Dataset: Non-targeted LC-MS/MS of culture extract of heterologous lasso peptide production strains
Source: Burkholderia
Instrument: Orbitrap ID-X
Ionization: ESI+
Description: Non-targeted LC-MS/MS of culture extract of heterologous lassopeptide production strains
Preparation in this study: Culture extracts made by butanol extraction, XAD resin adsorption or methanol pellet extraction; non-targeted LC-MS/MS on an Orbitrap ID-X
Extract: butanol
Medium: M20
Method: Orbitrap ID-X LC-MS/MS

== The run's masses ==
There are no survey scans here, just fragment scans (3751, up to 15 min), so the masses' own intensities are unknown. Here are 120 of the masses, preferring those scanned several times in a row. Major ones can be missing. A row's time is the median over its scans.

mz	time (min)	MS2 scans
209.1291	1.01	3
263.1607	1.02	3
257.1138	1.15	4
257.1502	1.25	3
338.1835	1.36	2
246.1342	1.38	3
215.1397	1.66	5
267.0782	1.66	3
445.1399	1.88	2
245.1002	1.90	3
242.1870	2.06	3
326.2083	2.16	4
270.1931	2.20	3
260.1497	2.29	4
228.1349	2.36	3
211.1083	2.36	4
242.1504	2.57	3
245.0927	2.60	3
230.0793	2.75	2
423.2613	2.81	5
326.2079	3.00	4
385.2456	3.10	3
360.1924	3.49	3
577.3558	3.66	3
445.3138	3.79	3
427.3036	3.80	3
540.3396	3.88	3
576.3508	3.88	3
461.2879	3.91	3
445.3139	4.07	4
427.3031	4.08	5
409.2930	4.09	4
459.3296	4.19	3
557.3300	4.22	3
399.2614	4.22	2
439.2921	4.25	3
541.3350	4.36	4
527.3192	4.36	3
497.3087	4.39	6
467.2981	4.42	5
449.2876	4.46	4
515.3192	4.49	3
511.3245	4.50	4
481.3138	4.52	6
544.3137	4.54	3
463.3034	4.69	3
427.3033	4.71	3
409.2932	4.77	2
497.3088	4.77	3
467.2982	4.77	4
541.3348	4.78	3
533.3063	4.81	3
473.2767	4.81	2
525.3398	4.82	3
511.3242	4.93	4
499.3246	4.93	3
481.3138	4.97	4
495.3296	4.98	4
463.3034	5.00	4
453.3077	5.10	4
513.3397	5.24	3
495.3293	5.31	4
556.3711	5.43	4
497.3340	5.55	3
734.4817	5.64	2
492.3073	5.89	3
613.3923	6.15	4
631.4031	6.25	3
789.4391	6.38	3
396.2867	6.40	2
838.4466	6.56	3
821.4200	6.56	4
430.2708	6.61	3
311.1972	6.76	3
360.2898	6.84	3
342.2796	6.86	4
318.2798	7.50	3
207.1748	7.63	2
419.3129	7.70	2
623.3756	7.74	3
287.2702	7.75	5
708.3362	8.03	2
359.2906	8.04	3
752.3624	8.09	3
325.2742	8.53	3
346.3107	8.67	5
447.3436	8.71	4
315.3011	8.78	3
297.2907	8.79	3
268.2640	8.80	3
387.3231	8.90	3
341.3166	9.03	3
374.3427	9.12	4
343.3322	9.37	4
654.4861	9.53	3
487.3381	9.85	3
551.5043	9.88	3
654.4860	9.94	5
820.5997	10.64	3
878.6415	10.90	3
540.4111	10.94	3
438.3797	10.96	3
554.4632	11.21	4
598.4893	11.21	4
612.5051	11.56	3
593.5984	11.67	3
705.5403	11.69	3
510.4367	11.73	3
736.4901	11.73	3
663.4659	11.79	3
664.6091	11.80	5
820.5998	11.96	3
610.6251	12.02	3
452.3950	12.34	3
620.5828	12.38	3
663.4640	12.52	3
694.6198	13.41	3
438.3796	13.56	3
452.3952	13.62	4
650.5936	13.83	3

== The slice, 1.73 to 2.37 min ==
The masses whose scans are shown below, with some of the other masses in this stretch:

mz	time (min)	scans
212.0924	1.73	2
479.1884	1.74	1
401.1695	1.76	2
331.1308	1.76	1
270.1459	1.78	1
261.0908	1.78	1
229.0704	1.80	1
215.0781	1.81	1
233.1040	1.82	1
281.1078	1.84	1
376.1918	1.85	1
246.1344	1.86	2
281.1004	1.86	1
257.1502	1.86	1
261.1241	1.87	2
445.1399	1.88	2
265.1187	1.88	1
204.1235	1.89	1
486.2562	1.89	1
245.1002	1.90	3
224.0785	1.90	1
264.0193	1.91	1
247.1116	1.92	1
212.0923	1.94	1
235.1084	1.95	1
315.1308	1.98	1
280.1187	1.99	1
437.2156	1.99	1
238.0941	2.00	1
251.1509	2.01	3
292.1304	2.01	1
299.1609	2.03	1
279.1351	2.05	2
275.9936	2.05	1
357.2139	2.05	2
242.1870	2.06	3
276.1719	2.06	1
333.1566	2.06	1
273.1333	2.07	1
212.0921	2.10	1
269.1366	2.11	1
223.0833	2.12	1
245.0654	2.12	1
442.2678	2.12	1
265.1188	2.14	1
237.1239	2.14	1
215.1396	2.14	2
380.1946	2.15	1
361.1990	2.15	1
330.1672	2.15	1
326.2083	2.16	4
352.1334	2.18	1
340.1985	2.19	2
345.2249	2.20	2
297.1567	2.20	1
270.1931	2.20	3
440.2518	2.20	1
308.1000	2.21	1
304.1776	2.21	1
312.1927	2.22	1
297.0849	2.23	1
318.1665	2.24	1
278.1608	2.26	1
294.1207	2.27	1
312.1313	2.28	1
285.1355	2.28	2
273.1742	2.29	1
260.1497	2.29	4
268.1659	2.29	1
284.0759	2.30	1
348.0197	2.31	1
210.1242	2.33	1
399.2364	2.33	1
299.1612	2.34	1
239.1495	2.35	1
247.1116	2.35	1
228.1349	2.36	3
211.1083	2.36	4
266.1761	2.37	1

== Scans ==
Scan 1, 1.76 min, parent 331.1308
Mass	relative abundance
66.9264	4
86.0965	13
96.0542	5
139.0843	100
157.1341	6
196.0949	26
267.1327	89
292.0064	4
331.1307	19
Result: Likely formula C12H24N2O5S ([M+Na]+, ion C12H24N2NaO5S+). (p = 0.86).
Peak assignments: 86.0965 C5H12N+; 139.0843 C5H12N2NaO+ (loss of C7H12O4S); 157.1341 C8H17N2O+ (loss of C4H7NaO4S); 196.0949 C8H15NNaO3+ (loss of C4H9NO2S); 267.1327 C11H20N2NaO4+ (loss of CH4OS); 331.1307 precursor
Candidates for C12H24N2O5S [M+Na]+, with the chance of each: C[S+]([O-])CCNC(=O)CCNC(=O)C(O)C(C)(C)CO (in silico), p=14%; something else, p=86%

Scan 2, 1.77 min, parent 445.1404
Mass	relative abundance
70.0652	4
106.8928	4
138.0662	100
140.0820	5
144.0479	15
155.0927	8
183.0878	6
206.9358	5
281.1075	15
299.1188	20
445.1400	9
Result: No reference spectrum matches. No formula scored well. Fragments with one fitting formula: 155.0927 C6H11N4O+, 138.0662 C6H8N3O+.

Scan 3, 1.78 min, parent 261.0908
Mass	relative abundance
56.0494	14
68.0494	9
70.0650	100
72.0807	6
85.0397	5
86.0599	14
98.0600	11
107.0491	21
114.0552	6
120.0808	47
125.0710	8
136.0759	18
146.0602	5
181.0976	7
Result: Likely formula C10H16N2O4S ([M+H]+, ion C10H17N2O4S+). (p = 0.94).
Peak assignments: 56.0494 C3H6N+; 68.0494 C4H6N+ (loss of C6H11NO4S); 70.0650 C4H8N+ (loss of C6H9NO4S); 72.0807 C4H10N+ (loss of C6H7NO4S); 85.0397 C3H5N2O+ (loss of C7H12O3S); 86.0599 C4H8NO+ (loss of C6H9NO3S); 98.0600 C5H8NO+ (loss of C5H9NO3S); 107.0491 C7H7O+ (loss of C3H10N2O3S); 114.0552 C5H8NO2+ (loss of C5H9NO2S); 120.0808 C8H10N+ (loss of C2H7NO4S); 125.0710 C6H9N2O+ (loss of C4H8O3S); 136.0759 C8H10NO+ (loss of C2H7NO3S); 146.0602 C9H8NO+; 181.0976 C9H13N2O2+ (loss of CH4O2S)
Candidates for C10H16N2O4S [M+H]+, with the chance of each: CS(=O)(=O)CCC1NC(=O)C2CCCN2C1=O (in silico), p=19%; something else, p=81%

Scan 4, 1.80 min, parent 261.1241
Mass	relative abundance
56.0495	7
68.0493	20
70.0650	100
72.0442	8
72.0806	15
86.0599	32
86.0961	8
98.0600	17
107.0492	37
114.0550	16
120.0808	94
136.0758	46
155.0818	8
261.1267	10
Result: Likely formula C14H16N2O3 ([M+H]+, ion C14H17N2O3+). (p = 0.92). Class: Carboxylic acids and derivatives.
Peak assignments: 56.0495 C3H6N+; 68.0493 C4H6N+ (loss of C10H11NO3); 70.0650 C4H8N+ (loss of C10H9NO3); 72.0442 C3H6NO+ (loss of C11H11NO2); 72.0806 C4H10N+ (loss of C10H7NO3); 86.0599 C4H8NO+ (loss of C10H9NO2); 86.0961 C5H12N+ (loss of C9H5NO3); 98.0600 C5H8NO+ (loss of C9H9NO2); 107.0492 C7H7O+ (loss of C7H10N2O2); 114.0550 C5H8NO2+ (loss of C9H9NO); 120.0808 C8H10N+ (loss of C6H7NO3); 136.0758 C8H10NO+ (loss of C6H7NO2); 155.0818 C7H11N2O2+ (loss of C7H6O)

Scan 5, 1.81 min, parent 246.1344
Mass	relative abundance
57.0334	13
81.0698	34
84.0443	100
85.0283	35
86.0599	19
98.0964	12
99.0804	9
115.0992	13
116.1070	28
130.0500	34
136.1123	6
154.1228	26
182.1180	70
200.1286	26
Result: Likely formula C11H19NO5 ([M+H]+, ion C11H20NO5+). (p = 0.99). Class: Carboxylic acids and derivatives.
Peak assignments: 57.0334 C3H5O+ (loss of C8H15NO4); 81.0698 C6H9+ (loss of C5H11NO5); 84.0443 C4H6NO+ (loss of C7H14O4); 85.0283 C4H5O2+ (loss of C7H15NO3); 86.0599 C4H8NO+ (loss of C7H12O4); 98.0964 C6H12N+ (loss of C5H8O5); 99.0804 C6H11O+ (loss of C5H9NO4); 116.1070 C6H14NO+ (loss of C5H6O4); 130.0500 C5H8NO3+ (loss of C6H12O2); 136.1123 C9H14N+ (loss of C2H6O5); 154.1228 C9H16NO+ (loss of C2H4O4); 182.1180 C10H16NO2+ (loss of CH2O2 + H2O); 200.1286 C10H18NO3+ (loss of CH2O2)

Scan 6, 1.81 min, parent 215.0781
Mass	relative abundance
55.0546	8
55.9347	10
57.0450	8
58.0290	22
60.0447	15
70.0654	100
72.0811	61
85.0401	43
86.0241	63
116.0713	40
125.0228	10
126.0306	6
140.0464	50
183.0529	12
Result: Likely formula C7H10N4O4 ([M+H]+, ion C7H11N4O4+). (p = 0.97).
Peak assignments: 55.0546 C4H7+ (loss of C3H4N4O4); 57.0450 C2H5N2+ (loss of C5H6N2O4); 58.0290 C2H4NO+ (loss of C5H7N3O3); 60.0447 C2H6NO+ (loss of C5H5N3O3); 70.0654 C4H8N+ (loss of C3H3N3O4); 72.0811 C4H10N+ (loss of C3HN3O4); 85.0401 C3H5N2O+ (loss of C4H6N2O3); 86.0241 C3H4NO2+ (loss of C4H7N3O2); 116.0713 C5H10NO2+ (loss of C2HN3O2); 126.0306 C4H4N3O2+ (loss of C3H7NO2)

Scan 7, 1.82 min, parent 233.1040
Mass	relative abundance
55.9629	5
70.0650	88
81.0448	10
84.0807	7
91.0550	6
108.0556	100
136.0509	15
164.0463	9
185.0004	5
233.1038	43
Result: Likely formula C11H12N4O2 ([M+H]+, ion C11H13N4O2+). (p = 0.98).
Peak assignments: 70.0650 C4H8N+ (loss of C7H5N3O2); 81.0448 C4H5N2+ (loss of C7H8N2O2); 84.0807 C5H10N+ (loss of C6H3N3O2); 91.0550 C7H7+ (loss of C4H6N4O2); 108.0556 C5H6N3+ (loss of C6H7NO2); 136.0509 C6H6N3O+ (loss of C5H7NO); 164.0463 C7H6N3O2+ (loss of C4H7N); 233.1038 precursor
Candidates for C11H12N4O2 [M+H]+, with the chance of each: O=C1C(=Cc2cnc[nH]2)N=C(O)C2CCCN12 (in silico), p=15%; something else, p=85%

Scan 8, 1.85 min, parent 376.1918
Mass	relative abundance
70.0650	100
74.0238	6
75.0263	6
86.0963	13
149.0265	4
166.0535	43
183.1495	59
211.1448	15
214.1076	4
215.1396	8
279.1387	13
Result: Likely formula C16H29N3O5S ([M+H]+, ion C16H30N3O5S+). (p = 0.99).
Peak assignments: 70.0650 C4H8N+; 74.0238 C2H4NO2+; 75.0263 C3H7S+; 86.0963 C5H12N+; 149.0265 C5H9O3S+; 166.0535 C5H12NO3S+; 183.1495 C10H19N2O+ (loss of C6H11NO4S); 211.1448 C11H19N2O2+ (loss of C5H11NO3S); 214.1076 C10H16NO4+ (loss of C6H14N2OS); 215.1396 C10H19N2O3+ (loss of C6H11NO2S); 279.1387 C11H23N2O4S+ (loss of C5H7NO)
Candidates for C16H29N3O5S [M+H]+, with the chance of each: CCC(C)C(NC(=O)C1CCCN1)C(=O)NC(CCS(C)=O)C(=O)O (in silico), p=9%; CC(C)CC(NC(=O)C1CCCN1)C(=O)NC(CCS(C)=O)C(=O)O (in silico), p=4%; something else, p=87%

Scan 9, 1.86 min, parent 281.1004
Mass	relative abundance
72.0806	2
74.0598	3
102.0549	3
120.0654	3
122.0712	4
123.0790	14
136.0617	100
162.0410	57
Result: Tentatively 3-hydroxy-2-(7H-purin-6-ylcarbamoylamino)butanoic acid, CC(O)C(NC(=O)Nc1ncnc2nc[nH]c12)C(=O)O (C10H12N6O4, [M+H]+). (p = 0.66).
Peak assignments: 123.0790 C6H9N3+•; 136.0617 C5H6N5+ (loss of C5H7NO4); 162.0410 C6H4N5O+ (loss of C4H9NO3)
Candidates for C10H12N6O4 [M+H]+, with the chance of each: 3-hydroxy-2-(7H-purin-6-ylcarbamoylamino)butanoic acid, CC(O)C(NC(=O)Nc1ncnc2nc[nH]c12)C(=O)O, p=66%; something else, p=34%

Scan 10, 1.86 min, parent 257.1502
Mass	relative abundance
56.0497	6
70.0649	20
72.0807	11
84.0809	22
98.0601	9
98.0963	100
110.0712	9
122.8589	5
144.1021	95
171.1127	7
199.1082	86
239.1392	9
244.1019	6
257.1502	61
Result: The ion is C12H21N2O4+. (p = 0.98). Class: Carboxylic acids and derivatives.
Peak assignments: 56.0497 C3H6N+; 70.0649 C4H8N+ (loss of C8H13NO4); 72.0807 C4H10N+ (loss of C8H11NO4); 84.0809 C5H10N+ (loss of C7H11NO4); 98.0601 C5H8NO+ (loss of C7H13NO3); 98.0963 C6H12N+ (loss of C6H9NO4); 144.1021 C7H14NO2+ (loss of C5H7NO2); 171.1127 C8H15N2O2+ (loss of C4H6O2); 199.1082 C9H15N2O3+ (loss of C3H6O); 239.1392 C12H19N2O3+ (loss of H2O); 257.1502 precursor

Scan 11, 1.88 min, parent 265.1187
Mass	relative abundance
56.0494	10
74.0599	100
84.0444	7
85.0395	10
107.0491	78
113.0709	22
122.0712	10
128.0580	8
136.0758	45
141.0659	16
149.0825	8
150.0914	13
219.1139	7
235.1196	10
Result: Likely formula C13H16N2O4 ([M+H]+, ion C13H17N2O4+). (p = 0.89). Class: Carboxylic acids and derivatives.
Peak assignments: 56.0494 C3H6N+; 74.0599 C3H8NO+ (loss of C10H9NO3); 84.0444 C4H6NO+ (loss of C9H11NO3); 85.0395 C3H5N2O+ (loss of C10H12O3); 107.0491 C7H7O+ (loss of C6H10N2O3); 113.0709 C5H9N2O+ (loss of C8H8O3); 136.0758 C8H10NO+ (loss of C5H7NO3); 141.0659 C6H9N2O2+ (loss of C7H8O2); 150.0914 C9H12NO+ (loss of C4H5NO3); 219.1139 C12H15N2O2+ (loss of CH2O2)
Candidates for C13H16N2O4 [M+H]+, with the chance of each: CC(O)C1NC(=O)C(Cc2ccc(O)cc2)NC1=O, p=43%; something else, p=57%

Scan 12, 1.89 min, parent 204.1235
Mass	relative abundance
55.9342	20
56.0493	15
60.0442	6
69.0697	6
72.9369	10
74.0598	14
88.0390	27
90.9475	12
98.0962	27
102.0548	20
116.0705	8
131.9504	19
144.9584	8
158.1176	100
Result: The ion is C9H18NO4+. (p = 1.00).
Peak assignments: 56.0493 C3H6N+ (loss of C6H12O4); 60.0442 C2H6NO+ (loss of C7H12O3); 69.0697 C5H9+ (loss of C4H9NO4); 74.0598 C3H8NO+ (loss of C6H10O3); 88.0390 C3H6NO2+ (loss of C6H12O2); 98.0962 C6H12N+ (loss of C3H6O4); 102.0548 C4H8NO2+ (loss of C5H10O2); 116.0705 C5H10NO2+ (loss of C4H8O2); 158.1176 C8H16NO2+ (loss of CH2O2)

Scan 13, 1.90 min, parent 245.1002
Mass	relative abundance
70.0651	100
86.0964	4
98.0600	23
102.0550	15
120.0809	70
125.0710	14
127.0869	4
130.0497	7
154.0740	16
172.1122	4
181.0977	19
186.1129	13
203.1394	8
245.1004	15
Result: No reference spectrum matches. No formula scored well. Fragments with one fitting formula: 125.0710 C6H9N2O+, 120.0809 C8H10N+, 102.0550 C4H8NO2+, 98.0600 C5H8NO+, 70.0651 C4H8N+.

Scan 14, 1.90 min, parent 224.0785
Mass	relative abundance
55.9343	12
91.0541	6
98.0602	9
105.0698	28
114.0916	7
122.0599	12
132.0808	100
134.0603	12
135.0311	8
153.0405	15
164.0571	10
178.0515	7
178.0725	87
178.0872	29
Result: The ion is C8H10N5O3+. A better scan would help confirm this. Some main peaks are unassigned, so the spectrum may be mixed.

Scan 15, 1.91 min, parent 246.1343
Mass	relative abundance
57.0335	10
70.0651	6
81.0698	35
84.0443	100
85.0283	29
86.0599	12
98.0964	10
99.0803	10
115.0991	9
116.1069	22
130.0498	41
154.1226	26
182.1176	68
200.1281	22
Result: Likely formula C11H19NO5 ([M+H]+, ion C11H20NO5+). (p = 0.99).
Peak assignments: 57.0335 C3H5O+ (loss of C8H15NO4); 70.0651 C4H8N+ (loss of C7H12O5); 81.0698 C6H9+ (loss of C5H11NO5); 84.0443 C4H6NO+ (loss of C7H14O4); 85.0283 C4H5O2+ (loss of C7H15NO3); 86.0599 C4H8NO+ (loss of C7H12O4); 98.0964 C6H12N+ (loss of C5H8O5); 99.0803 C6H11O+ (loss of C5H9NO4); 116.1069 C6H14NO+ (loss of C5H6O4); 130.0498 C5H8NO3+ (loss of C6H12O2); 154.1226 C9H16NO+ (loss of C2H4O4); 182.1176 C10H16NO2+ (loss of CH2O2 + H2O); 200.1281 C10H18NO3+ (loss of CH2O2)

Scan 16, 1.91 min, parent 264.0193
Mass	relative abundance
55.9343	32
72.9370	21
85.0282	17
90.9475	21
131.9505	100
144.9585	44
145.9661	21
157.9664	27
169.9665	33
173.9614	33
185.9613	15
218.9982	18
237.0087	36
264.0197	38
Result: Reads as inorganic or metal-containing ion. (p = 0.80)

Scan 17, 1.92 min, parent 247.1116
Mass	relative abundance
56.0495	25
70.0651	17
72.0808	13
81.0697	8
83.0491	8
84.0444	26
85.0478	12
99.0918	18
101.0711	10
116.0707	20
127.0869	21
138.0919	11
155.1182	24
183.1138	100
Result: Likely formula C10H18N2O3S ([M+H]+, ion C10H19N2O3S+). (p = 0.97). Class: Carboxylic acids and derivatives.
Peak assignments: 56.0495 C3H6N+ (loss of C7H13NO3S); 70.0651 C4H8N+ (loss of C6H11NO3S); 72.0808 C4H10N+ (loss of C6H9NO3S); 81.0697 C6H9+ (loss of C4H10N2O3S); 83.0491 C5H7O+ (loss of C5H12N2O2S); 84.0444 C4H6NO+ (loss of C6H13NO2S); 99.0918 C5H11N2+ (loss of C5H8O3S); 101.0711 C4H9N2O+ (loss of C6H10O2S); 116.0707 C5H10NO2+ (loss of C5H9NOS); 127.0869 C6H11N2O+ (loss of C4H8O2S); 138.0919 C8H12NO+ (loss of C2H7NO2S); 155.1182 C8H15N2O+ (loss of C2H4O2S); 183.1138 C9H15N2O2+ (loss of CH4OS)

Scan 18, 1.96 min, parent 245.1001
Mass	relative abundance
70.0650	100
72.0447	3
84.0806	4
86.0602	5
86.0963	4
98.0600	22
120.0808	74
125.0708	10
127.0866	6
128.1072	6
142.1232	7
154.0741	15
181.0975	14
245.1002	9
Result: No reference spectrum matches. No formula scored well. Fragments with one fitting formula: 127.0866 C6H11N2O+, 125.0708 C6H9N2O+, 120.0808 C8H10N+, 98.0600 C5H8NO+, 70.0650 C4H8N+.

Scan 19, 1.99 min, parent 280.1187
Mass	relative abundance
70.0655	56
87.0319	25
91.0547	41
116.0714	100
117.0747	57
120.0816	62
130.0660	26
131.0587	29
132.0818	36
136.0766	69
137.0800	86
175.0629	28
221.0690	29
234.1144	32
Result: The ion is C14H18NO5+. A better scan would help confirm this. (p = 0.98).
Peak assignments: 70.0655 C4H8N+; 91.0547 C7H7+ (loss of C7H11NO5); 116.0714 C5H10NO2+ (loss of C9H8O3); 120.0816 C8H10N+ (loss of C6H8O5); 130.0660 C9H8N+ (loss of C5H10O5); 132.0818 C9H10N+ (loss of C5H8O5); 136.0766 C8H10NO+ (loss of C6H8O4); 137.0800 C5H13O4+ (loss of C9H5NO); 175.0629 C10H9NO2+•; 221.0690 C11H11NO4+•

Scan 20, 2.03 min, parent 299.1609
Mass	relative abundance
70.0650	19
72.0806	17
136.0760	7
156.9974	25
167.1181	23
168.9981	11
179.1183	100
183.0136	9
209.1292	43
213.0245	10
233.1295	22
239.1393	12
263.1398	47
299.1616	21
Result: Likely formula C14H22N2O5 ([M+H]+, ion C14H23N2O5+). (p = 0.74).
Peak assignments: 70.0650 C4H8N+; 72.0806 C4H10N+; 136.0760 C8H10NO+ (loss of C6H13NO4); 167.1181 C9H15N2O+ (loss of C5H8O4); 179.1183 C10H15N2O+ (loss of C4H8O4); 209.1292 C11H17N2O2+ (loss of C3H6O3); 233.1295 C13H17N2O2+; 239.1393 C12H19N2O3+ (loss of C2H4O2); 263.1398 C14H19N2O3+ (loss of 2 H2O); 299.1616 precursor

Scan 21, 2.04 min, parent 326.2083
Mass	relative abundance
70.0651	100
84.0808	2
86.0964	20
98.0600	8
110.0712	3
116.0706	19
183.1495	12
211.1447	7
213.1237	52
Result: [M+H]+ of C16H27N3O4; a weak lead is Ile-Pro-Pro, CCC(C)C(N)C(=O)N1CCCC1C(=O)N1CCCC1C(=O)O or something close to it. (p = 0.57).
Peak assignments: 70.0651 C4H8N+; 86.0964 C5H12N+; 98.0600 C5H8NO+; 116.0706 C5H10NO2+; 183.1495 C10H19N2O+ (loss of C6H9NO3); 211.1447 C11H19N2O2+ (loss of C5H9NO2); 213.1237 C10H17N2O3+ (loss of C6H11NO)

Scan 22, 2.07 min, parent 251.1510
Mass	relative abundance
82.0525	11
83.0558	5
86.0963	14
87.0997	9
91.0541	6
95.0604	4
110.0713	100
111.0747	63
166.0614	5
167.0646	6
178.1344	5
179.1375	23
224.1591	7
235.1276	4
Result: Ion formula probably C12H19N4O2+. (p = 0.82). Class: Carboxylic acids and derivatives.
Peak assignments: 86.0963 C5H12N+ (loss of C7H7N3O2); 91.0541 C7H7+ (loss of C5H12N4O2); 95.0604 C5H7N2+ (loss of C7H12N2O2); 110.0713 C5H8N3+ (loss of C7H11NO2); 166.0614 C7H8N3O2+ (loss of C5H11N); 178.1344 C10H16N3+ (loss of C2H3NO2)

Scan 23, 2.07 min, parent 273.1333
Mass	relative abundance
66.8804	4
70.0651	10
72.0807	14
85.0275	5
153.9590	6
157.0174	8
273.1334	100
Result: Ion formula probably C12H18N4NaO2+. This ion alone may not settle the call. (p = 0.69).
Peak assignments: 70.0651 C4H8N+; 72.0807 C4H10N+; 85.0275 C4H5O2+ (loss of C8H13N4Na); 273.1334 precursor

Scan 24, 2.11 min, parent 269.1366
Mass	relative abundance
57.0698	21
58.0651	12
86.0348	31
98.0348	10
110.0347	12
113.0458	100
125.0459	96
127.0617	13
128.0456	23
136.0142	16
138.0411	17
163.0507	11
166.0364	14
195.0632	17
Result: Ion formula probably C10H17N6O3+. This ion alone may not settle the call. (p = 0.51).
Peak assignments: 57.0698 C4H9+; 58.0651 C3H8N+; 98.0348 C3H4N3O+ (loss of C7H13N3O2); 110.0347 C4H4N3O+ (loss of C6H13N3O2); 125.0459 C4H5N4O+ (loss of C6H12N2O2); 127.0617 C4H7N4O+ (loss of C6H10N2O2); 128.0456 C4H6N3O2+ (loss of C6H11N3O); 163.0507 C8H7N2O2+ (loss of C2H10N4O); 166.0364 C5H4N5O2+ (loss of C5H13NO); 195.0632 C6H7N6O2+ (loss of C4H10O)

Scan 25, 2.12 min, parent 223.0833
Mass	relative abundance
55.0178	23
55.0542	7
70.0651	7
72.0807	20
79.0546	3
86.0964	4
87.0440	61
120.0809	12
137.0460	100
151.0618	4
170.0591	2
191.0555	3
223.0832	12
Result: Likely formula C9H10N4O3 ([M+H]+, ion C9H11N4O3+). (p = 0.89).
Peak assignments: 55.0178 C3H3O+ (loss of C6H8N4O2); 55.0542 C4H7+ (loss of C5H4N4O3); 70.0651 C4H8N+ (loss of C5H3N3O3); 87.0440 C4H7O2+ (loss of C5H4N4O); 120.0809 C8H10N+ (loss of CHN3O3); 137.0460 C5H5N4O+ (loss of C4H6O2); 151.0618 C6H7N4O+ (loss of C3H4O2); 223.0832 precursor
Candidates for C9H10N4O3 [M+H]+, with the chance of each: methyl 3-(6-oxo-1H-purin-9-yl)propanoate, COC(=O)CCn1cnc2c(=O)[nH]cnc21, p=14%; 9-[(2R,4S)-4-hydroxyoxolan-2-yl]-1H-purin-6-one, O=c1[nH]cnc2c1ncn2C1CC(O)CO1, p=5%; 4-(6-oxo-1H-purin-9-yl)butanoic acid, O=C(O)CCCn1cnc2c(=O)[nH]cnc21, p=4%; something else, p=77%

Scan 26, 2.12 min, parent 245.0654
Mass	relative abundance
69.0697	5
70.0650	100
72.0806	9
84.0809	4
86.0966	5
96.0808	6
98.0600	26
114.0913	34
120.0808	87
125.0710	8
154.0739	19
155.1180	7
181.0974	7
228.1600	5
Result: Elutes with scan 25, and together they fit one molecule, C9H10N4O3, as [M+H]+ there and [M+Na]+ here. The ion is then C9H10N4NaO3+.
Peak assignments: 69.0697 C5H9+ (loss of C4HN4NaO3); 70.0650 C4H8N+ (loss of C5H2N3NaO3); 96.0808 C6H10N+ (loss of C3N3NaO3); 98.0600 C5H8NO+ (loss of C4H2N3NaO2); 120.0808 C8H10N+ (loss of CN3NaO3); 125.0710 C6H9N2O+ (loss of C3HN2NaO2); 154.0739 C7H10N2O2+•

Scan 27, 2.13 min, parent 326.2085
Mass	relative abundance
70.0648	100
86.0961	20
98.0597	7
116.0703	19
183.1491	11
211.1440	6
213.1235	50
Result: [M+H]+ of C16H27N3O4; a weak lead is Ile-Pro-Pro, CCC(C)C(N)C(=O)N1CCCC1C(=O)N1CCCC1C(=O)O or something close to it. (p = 0.57). Class: Polypeptides.
Peak assignments: 70.0648 C4H8N+; 86.0961 C5H12N+; 98.0597 C5H8NO+; 116.0703 C5H10NO2+; 183.1491 C10H19N2O+ (loss of C6H9NO3); 211.1440 C11H19N2O2+ (loss of C5H9NO2); 213.1235 C10H17N2O3+ (loss of C6H11NO)

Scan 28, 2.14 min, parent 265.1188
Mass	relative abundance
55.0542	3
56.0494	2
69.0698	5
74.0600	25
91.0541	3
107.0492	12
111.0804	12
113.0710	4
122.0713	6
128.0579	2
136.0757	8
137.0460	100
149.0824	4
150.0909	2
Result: Ion formula probably C13H17N2O4+. This ion alone may not settle the call.

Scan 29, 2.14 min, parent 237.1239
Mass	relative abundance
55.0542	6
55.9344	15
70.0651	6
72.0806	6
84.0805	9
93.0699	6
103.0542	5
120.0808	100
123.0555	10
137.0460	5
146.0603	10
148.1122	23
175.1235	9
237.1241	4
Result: Likely formula C12H16N2O3 ([M+H]+, ion C12H17N2O3+). (p = 0.87).
Peak assignments: 55.0542 C4H7+ (loss of C8H10N2O3); 70.0651 C4H8N+ (loss of C8H9NO3); 72.0806 C4H10N+ (loss of C8H7NO3); 84.0805 C5H10N+ (loss of C7H7NO3); 93.0699 C7H9+ (loss of C5H8N2O3); 103.0542 C8H7+ (loss of C4H10N2O3); 120.0808 C8H10N+ (loss of C4H7NO3); 123.0555 C6H7N2O+ (loss of C6H10O2); 146.0603 C9H8NO+ (loss of C3H9NO2); 148.1122 C10H14N+ (loss of C2H3NO3); 175.1235 C11H15N2+ (loss of CH2O3); 237.1241 precursor

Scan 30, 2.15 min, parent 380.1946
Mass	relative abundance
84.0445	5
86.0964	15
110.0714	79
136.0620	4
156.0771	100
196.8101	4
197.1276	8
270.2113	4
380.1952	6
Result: Ion formula probably C17H26N5O5+. (p = 0.84).
Peak assignments: 84.0445 C4H6NO+; 86.0964 C5H12N+; 110.0714 C5H8N3+; 136.0620 C5H6N5+; 156.0771 C6H10N3O2+; 197.1276 C10H17N2O2+ (loss of C7H9N3O3); 380.1952 precursor

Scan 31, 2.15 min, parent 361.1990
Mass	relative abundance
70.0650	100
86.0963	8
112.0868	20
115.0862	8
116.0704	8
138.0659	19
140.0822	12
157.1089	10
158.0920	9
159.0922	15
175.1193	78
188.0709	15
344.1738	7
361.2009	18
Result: Likely formula C17H24N6O3 ([M+H]+, ion C17H25N6O3+). (p = 0.94).
Peak assignments: 70.0650 C4H8N+; 86.0963 C5H12N+; 112.0868 C5H10N3+; 115.0862 C5H11N2O+; 116.0704 C5H10NO2+; 138.0659 C6H8N3O+; 140.0822 C6H10N3O+; 157.1089 C6H13N4O+; 158.0920 C6H12N3O2+; 159.0922 C10H11N2+; 175.1193 C6H15N4O2+ (loss of C11H10N2O); 188.0709 C11H10NO2+ (loss of C6H15N5O); 361.2009 precursor
Candidates for C17H24N6O3 [M+H]+, with the chance of each: N=C(N)NCCCC(N)C(=O)NC(Cc1c[nH]c2ccccc12)C(=O)O, p=19%; something else, p=81%

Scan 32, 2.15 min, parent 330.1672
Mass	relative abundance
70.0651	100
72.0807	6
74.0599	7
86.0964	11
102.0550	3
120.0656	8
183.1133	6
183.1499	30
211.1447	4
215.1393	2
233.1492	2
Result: Likely formula C14H23N3O6 ([M+H]+, ion C14H24N3O6+). (p = 0.95).
Peak assignments: 70.0651 C4H8N+; 72.0807 C4H10N+; 74.0599 C3H8NO+; 86.0964 C5H12N+; 120.0656 C4H10NO3+; 183.1133 C9H15N2O2+ (loss of C5H9NO4); 183.1499 C10H19N2O+ (loss of C4H5NO5)
Candidates for C14H23N3O6 [M+H]+, with the chance of each: Pro-Asp-Val, CC(C)C(NC(=O)C(CC(=O)O)NC(=O)C1CCCN1)C(=O)O, p=48%; something else, p=52%

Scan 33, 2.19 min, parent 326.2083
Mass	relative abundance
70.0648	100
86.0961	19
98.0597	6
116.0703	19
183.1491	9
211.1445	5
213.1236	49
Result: [M+H]+ of C16H27N3O4; a weak lead is Ile-Pro-Pro, CCC(C)C(N)C(=O)N1CCCC1C(=O)N1CCCC1C(=O)O or something close to it. (p = 0.57).
Peak assignments: 70.0648 C4H8N+; 86.0961 C5H12N+; 98.0597 C5H8NO+; 116.0703 C5H10NO2+; 183.1491 C10H19N2O+ (loss of C6H9NO3); 211.1445 C11H19N2O2+ (loss of C5H9NO2); 213.1236 C10H17N2O3+ (loss of C6H11NO)

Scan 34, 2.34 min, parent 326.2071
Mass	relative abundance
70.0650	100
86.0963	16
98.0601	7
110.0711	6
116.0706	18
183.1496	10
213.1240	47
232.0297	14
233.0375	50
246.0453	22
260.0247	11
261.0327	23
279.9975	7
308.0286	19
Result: [M+H]+ of C16H27N3O4; a weak lead is Ile-Pro-Pro, CCC(C)C(N)C(=O)N1CCCC1C(=O)N1CCCC1C(=O)O or something close to it. (p = 0.51).
Peak assignments: 70.0650 C4H8N+; 86.0963 C5H12N+; 98.0601 C5H8NO+; 110.0711 C5H8N3+; 116.0706 C5H10NO2+; 183.1496 C10H19N2O+ (loss of C6H9NO3); 213.1240 C10H17N2O3+ (loss of C6H11NO)
Candidates for C16H27N3O4 [M+H]+, with the chance of each: Ile-Pro-Pro, CCC(C)C(N)C(=O)N1CCCC1C(=O)N1CCCC1C(=O)O, p=27%; Leu-Pro-Pro, CC(C)CC(N)C(=O)N1CCCC1C(=O)N1CCCC1C(=O)O, p=21%; something else, p=52%

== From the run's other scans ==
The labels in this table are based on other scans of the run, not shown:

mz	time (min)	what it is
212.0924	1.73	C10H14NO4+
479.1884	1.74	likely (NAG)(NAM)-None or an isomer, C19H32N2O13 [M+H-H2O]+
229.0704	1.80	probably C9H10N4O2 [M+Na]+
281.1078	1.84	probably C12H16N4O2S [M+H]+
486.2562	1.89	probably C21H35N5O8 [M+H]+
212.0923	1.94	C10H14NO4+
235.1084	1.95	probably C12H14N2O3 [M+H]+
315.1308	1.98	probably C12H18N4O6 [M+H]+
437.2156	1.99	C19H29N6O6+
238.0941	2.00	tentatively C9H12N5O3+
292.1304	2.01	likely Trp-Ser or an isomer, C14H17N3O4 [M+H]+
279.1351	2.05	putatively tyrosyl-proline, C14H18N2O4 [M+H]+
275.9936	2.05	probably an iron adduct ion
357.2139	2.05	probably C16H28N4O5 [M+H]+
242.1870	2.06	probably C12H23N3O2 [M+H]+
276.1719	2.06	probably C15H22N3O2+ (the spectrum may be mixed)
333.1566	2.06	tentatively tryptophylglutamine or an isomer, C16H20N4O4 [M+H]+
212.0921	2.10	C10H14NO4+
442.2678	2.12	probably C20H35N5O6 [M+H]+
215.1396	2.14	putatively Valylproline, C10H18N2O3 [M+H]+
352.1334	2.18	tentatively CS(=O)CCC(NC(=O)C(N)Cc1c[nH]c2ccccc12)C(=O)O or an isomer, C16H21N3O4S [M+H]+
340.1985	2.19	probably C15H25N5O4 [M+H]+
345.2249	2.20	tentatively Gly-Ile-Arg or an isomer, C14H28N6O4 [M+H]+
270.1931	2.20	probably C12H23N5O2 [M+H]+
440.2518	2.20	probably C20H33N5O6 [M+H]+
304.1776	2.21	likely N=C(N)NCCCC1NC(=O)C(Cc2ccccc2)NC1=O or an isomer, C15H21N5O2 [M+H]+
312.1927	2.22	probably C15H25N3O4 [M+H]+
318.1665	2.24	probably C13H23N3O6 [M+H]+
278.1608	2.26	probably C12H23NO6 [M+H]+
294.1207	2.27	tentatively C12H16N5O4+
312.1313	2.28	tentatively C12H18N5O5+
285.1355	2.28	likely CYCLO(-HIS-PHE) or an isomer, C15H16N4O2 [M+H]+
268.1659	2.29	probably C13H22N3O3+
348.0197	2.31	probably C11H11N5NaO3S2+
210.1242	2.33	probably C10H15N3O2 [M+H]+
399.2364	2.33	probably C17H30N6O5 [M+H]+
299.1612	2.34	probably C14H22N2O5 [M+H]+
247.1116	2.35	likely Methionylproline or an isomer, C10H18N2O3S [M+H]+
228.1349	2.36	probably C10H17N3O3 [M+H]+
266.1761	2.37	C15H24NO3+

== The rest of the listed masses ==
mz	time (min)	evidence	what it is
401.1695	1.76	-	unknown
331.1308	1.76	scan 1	probably C12H24N2O5S [M+Na]+
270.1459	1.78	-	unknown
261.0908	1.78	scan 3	probably C10H16N2O4S [M+H]+
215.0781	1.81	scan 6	probably C7H10N4O4 [M+H]+
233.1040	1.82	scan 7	probably C11H12N4O2 [M+H]+
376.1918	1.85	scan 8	probably C16H29N3O5S [M+H]+
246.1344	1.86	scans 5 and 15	probably C11H19NO5 [M+H]+
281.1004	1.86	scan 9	tentatively 3-hydroxy-2-(7H-purin-6-ylcarbamoylamino)butanoic acid, C10H12N6O4 [M+H]+
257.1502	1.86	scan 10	C12H21N2O4+
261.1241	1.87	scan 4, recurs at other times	probably C14H16N2O3 [M+H]+ (perhaps background, or a peak's tail)
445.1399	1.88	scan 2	unknown
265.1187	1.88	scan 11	probably C13H16N2O4 [M+H]+
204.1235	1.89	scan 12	C9H18NO4+
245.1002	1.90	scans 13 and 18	unknown
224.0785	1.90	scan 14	probably C8H10N5O3+ (the spectrum may be mixed)
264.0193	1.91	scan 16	probably an inorganic or metal-containing ion
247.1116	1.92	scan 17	probably C10H18N2O3S [M+H]+
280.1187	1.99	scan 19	probably C14H18NO5+
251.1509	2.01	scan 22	tentatively C12H19N4O2+
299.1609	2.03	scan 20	probably C14H22N2O5 [M+H]+
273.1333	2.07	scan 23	tentatively C12H18N4NaO2+
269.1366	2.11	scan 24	tentatively C10H17N6O3+
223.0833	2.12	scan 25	probably C9H10N4O3 [M+H]+
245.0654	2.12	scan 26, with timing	probably [M+Na]+ of the molecule that gives 223.0833 (C9H10N4O3)
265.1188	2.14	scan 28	tentatively C13H17N2O4+
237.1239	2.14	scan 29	probably C12H16N2O3 [M+H]+
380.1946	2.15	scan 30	tentatively C17H26N5O5+
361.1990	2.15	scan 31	probably C17H24N6O3 [M+H]+
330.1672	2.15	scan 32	probably C14H23N3O6 [M+H]+
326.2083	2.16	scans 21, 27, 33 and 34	tentatively Ile-Pro-Pro or an isomer, C16H27N3O4 [M+H]+
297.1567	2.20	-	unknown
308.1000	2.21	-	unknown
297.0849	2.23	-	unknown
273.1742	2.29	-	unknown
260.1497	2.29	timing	probably [M+H-H2O]+ of the molecule that gives 278.1608 (C12H23NO6)
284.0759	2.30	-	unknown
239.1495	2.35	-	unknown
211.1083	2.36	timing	probably [M+H-NH3]+ of the molecule that gives 228.1349 (C10H17N3O3)

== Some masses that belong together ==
- At 2.12 min, 2 masses probably come from one molecule, C9H10N4O3: 223.0833 [M+H]+ and 245.0654 [M+Na]+.
- At 2.26 min, 2 masses probably come from one molecule, C12H23NO6: 278.1608 [M+H]+ and 260.1497 [M+H-H2O]+.
- At 2.36 min, 2 masses probably come from one molecule, C10H17N3O3: 228.1349 [M+H]+ and 211.1083 [M+H-NH3]+.